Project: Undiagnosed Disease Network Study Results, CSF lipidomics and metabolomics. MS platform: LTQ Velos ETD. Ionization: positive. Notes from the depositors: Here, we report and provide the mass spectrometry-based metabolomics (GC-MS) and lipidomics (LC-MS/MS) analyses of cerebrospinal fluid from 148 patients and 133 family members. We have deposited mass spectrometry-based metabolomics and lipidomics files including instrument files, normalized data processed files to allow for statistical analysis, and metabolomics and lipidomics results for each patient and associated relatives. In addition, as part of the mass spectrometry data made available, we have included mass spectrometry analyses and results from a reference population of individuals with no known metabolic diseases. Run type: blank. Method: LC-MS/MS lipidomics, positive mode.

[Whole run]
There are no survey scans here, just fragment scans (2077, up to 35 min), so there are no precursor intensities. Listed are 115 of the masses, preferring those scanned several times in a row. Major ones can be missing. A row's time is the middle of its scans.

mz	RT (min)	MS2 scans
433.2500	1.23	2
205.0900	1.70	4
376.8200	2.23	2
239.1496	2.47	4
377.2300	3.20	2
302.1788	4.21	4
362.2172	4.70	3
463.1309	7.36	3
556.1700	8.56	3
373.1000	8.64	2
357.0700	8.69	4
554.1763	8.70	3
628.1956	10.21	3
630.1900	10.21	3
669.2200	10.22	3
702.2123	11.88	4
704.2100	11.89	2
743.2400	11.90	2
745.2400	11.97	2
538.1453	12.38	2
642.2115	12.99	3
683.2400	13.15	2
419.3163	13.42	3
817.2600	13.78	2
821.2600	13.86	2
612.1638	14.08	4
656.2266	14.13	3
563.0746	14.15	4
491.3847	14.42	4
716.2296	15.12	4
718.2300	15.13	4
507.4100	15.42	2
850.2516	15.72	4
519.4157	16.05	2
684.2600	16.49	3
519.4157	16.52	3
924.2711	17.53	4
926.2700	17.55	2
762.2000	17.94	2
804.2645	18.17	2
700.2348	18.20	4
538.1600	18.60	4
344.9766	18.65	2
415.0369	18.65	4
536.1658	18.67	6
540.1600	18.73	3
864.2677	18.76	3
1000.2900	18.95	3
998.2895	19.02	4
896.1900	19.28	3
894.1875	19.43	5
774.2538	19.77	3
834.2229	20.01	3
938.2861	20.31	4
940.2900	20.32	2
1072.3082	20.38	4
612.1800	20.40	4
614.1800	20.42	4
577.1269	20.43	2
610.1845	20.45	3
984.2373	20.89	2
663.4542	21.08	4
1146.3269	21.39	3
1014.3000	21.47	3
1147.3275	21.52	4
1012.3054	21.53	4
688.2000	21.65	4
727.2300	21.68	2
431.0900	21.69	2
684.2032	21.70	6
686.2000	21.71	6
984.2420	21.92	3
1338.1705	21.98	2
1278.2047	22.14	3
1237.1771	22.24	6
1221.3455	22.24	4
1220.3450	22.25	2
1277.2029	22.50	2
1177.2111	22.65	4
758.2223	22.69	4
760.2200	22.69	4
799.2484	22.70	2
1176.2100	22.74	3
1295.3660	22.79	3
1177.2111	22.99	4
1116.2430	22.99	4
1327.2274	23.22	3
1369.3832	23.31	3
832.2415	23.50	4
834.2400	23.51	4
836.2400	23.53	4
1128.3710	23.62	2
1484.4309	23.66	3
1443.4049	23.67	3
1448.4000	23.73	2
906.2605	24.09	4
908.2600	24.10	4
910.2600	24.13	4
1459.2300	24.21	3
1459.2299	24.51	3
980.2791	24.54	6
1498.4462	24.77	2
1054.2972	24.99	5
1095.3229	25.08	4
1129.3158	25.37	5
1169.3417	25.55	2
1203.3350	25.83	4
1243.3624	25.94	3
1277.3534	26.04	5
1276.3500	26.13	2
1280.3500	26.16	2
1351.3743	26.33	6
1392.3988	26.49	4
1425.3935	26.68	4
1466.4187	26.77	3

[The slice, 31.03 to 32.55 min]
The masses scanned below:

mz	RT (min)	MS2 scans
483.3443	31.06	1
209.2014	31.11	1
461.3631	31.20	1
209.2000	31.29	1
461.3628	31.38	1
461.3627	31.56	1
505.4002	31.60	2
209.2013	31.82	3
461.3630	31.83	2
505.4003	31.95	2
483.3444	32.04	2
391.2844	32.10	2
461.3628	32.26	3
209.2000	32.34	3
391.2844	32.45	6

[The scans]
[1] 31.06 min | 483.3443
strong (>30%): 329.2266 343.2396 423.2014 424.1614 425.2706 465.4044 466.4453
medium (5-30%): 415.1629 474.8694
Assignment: Ion formula probably C29H48NaO4+. Another ion of the same compound would help confirm this.

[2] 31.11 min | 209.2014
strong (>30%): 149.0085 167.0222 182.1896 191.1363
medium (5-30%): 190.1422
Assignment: Likely siloxane background ion. A better scan would help confirm this. (p = 0.93)

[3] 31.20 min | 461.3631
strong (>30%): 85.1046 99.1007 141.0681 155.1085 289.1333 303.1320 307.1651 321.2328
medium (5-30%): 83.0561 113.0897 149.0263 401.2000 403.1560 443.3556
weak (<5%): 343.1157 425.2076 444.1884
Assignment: Ion formula probably C29H49O4+. Another ion of the same compound would help confirm this. Some main peaks are unassigned, so the spectrum may be mixed.

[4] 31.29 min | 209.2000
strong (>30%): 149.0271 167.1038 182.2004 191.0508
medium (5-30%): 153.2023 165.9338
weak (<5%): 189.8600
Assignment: Likely siloxane background ion. A better scan would help confirm this. (p = 0.88)

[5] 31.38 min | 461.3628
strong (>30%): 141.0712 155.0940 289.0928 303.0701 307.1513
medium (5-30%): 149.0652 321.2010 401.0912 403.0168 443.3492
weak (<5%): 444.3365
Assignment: Ion formula probably C29H49O4+. Another ion of the same compound would help confirm this. Some main peaks are unassigned, so the spectrum may be mixed.

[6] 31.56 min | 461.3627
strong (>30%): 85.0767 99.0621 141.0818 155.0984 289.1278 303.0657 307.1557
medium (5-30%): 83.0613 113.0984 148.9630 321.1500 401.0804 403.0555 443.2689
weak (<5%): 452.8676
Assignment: Ion formula probably C29H49O4+. Another ion of the same compound would help confirm this. Some main peaks are unassigned, so the spectrum may be mixed.

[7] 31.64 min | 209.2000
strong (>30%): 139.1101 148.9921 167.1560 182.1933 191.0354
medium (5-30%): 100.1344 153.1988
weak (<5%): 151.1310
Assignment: Ion formula probably C13H25N2+. A better scan would help confirm this. Some main peaks are unassigned, so the spectrum may be mixed.

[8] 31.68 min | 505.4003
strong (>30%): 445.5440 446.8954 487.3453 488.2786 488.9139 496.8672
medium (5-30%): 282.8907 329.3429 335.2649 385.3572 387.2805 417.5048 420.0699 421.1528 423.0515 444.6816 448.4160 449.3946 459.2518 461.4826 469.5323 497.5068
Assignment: Ion formula probably C30H53N2O4+. A better scan would help confirm this. Some main peaks are unassigned, so the spectrum may be mixed.

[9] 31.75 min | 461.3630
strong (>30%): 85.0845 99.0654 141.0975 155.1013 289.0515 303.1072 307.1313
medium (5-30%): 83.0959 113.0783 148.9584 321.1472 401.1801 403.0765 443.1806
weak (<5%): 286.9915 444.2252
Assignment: Ion formula probably C29H49O4+. Another ion of the same compound would help confirm this. Some main peaks are unassigned, so the spectrum may be mixed.

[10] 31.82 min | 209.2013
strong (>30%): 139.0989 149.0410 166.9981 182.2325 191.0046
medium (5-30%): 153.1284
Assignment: Likely siloxane background ion. A better scan would help confirm this. (p = 0.93)

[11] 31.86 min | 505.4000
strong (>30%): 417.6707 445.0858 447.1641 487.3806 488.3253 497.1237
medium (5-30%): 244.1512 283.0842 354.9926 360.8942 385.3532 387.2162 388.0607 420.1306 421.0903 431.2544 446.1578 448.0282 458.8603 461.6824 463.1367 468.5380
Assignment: Ion formula probably C30H53N2O4+. A better scan would help confirm this. Some main peaks are unassigned, so the spectrum may be mixed.

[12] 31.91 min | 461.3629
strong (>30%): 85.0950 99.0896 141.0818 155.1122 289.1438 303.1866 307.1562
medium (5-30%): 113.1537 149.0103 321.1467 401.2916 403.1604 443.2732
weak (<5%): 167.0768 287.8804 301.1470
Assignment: Ion formula probably C29H49O4+. Another ion of the same compound would help confirm this. Some main peaks are unassigned, so the spectrum may be mixed.

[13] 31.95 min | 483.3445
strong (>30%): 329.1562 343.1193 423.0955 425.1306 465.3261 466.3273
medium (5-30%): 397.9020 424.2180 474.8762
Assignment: Ion formula probably C29H48NaO4+. Another ion of the same compound would help confirm this.

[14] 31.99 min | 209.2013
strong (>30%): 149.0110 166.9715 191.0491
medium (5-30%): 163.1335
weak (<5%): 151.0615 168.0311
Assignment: Ion formula probably C13H25N2+. A better scan would help confirm this. Some main peaks are unassigned, so the spectrum may be mixed.

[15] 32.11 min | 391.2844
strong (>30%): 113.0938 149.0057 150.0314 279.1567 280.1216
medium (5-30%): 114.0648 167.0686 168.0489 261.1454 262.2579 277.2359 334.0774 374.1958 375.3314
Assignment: Ion formula probably C24H39O4+. A better scan would help confirm this. Some main peaks are unassigned, so the spectrum may be mixed.

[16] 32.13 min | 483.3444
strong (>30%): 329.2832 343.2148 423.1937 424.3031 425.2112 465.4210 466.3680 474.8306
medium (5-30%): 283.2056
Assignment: Ion formula probably C29H48NaO4+. Another ion of the same compound would help confirm this.

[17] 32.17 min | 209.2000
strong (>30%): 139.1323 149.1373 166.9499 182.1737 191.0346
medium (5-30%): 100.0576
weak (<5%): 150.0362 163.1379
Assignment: Ion formula probably C13H25N2+. A better scan would help confirm this. Some main peaks are unassigned, so the spectrum may be mixed.

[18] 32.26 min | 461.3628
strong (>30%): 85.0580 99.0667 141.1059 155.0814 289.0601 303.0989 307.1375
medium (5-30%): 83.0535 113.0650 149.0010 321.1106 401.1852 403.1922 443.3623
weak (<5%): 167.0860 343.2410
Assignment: Ion formula probably C29H49O4+. Another ion of the same compound would help confirm this. Some main peaks are unassigned, so the spectrum may be mixed.

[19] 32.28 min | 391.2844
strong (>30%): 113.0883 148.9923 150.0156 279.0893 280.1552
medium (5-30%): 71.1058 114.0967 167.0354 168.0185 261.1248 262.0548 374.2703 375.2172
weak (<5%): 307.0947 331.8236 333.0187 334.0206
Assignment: Ion formula probably C24H39O4+. Some main peaks are unassigned, so the spectrum may be mixed.

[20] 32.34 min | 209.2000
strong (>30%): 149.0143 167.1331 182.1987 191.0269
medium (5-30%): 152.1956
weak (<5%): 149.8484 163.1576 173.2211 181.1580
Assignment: Ion formula probably C13H25N2+. A better scan would help confirm this. Some main peaks are unassigned, so the spectrum may be mixed.

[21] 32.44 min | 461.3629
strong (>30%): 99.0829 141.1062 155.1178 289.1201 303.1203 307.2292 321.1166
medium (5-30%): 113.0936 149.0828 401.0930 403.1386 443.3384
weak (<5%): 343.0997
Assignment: Ion formula probably C29H49O4+. A better scan would help confirm this. Some main peaks are unassigned, so the spectrum may be mixed.

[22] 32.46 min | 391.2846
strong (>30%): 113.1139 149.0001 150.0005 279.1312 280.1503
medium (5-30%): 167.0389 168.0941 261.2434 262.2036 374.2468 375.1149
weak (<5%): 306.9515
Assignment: Ion formula probably C24H39O4+. Some main peaks are unassigned, so the spectrum may be mixed.

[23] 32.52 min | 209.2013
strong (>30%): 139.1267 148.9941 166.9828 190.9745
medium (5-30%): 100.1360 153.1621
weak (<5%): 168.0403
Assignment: Ion formula probably C13H25N2+. A better scan would help confirm this. Some main peaks are unassigned, so the spectrum may be mixed.

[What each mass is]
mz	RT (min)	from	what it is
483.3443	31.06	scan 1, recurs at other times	tentatively C29H48NaO4+ (perhaps background, or a peak's tail)
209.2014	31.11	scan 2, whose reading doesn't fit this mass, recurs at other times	unassigned (perhaps background, or a peak's tail)
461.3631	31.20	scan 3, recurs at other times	tentatively C29H49O4+ (the spectrum may be mixed) (perhaps background, or a peak's tail)
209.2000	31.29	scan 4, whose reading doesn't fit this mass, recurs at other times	unassigned (perhaps background, or a peak's tail)
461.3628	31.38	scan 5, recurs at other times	tentatively C29H49O4+ (the spectrum may be mixed) (perhaps background, or a peak's tail)
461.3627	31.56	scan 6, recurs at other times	tentatively C29H49O4+ (the spectrum may be mixed) (perhaps background, or a peak's tail)
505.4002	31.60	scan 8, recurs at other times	tentatively C30H53N2O4+ (the spectrum may be mixed) (perhaps background, or a peak's tail)
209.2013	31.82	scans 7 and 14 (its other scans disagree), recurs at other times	tentatively C13H25N2+ (the spectrum may be mixed) (perhaps background, or a peak's tail)
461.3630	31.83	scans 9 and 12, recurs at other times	tentatively C29H49O4+ (the spectrum may be mixed) (perhaps background, or a peak's tail)
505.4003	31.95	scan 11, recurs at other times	tentatively C30H53N2O4+ (the spectrum may be mixed) (perhaps background, or a peak's tail)
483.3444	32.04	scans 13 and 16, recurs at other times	tentatively C29H48NaO4+ (perhaps background, or a peak's tail)
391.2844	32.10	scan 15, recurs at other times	tentatively C24H39O4+ (the spectrum may be mixed) (perhaps background, or a peak's tail)
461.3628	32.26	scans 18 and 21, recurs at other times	tentatively C29H49O4+ (the spectrum may be mixed) (perhaps background, or a peak's tail)
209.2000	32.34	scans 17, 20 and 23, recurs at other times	tentatively C13H25N2+ (the spectrum may be mixed) (perhaps background, or a peak's tail)
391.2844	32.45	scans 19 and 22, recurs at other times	tentatively C24H39O4+ (the spectrum may be mixed) (perhaps background, or a peak's tail)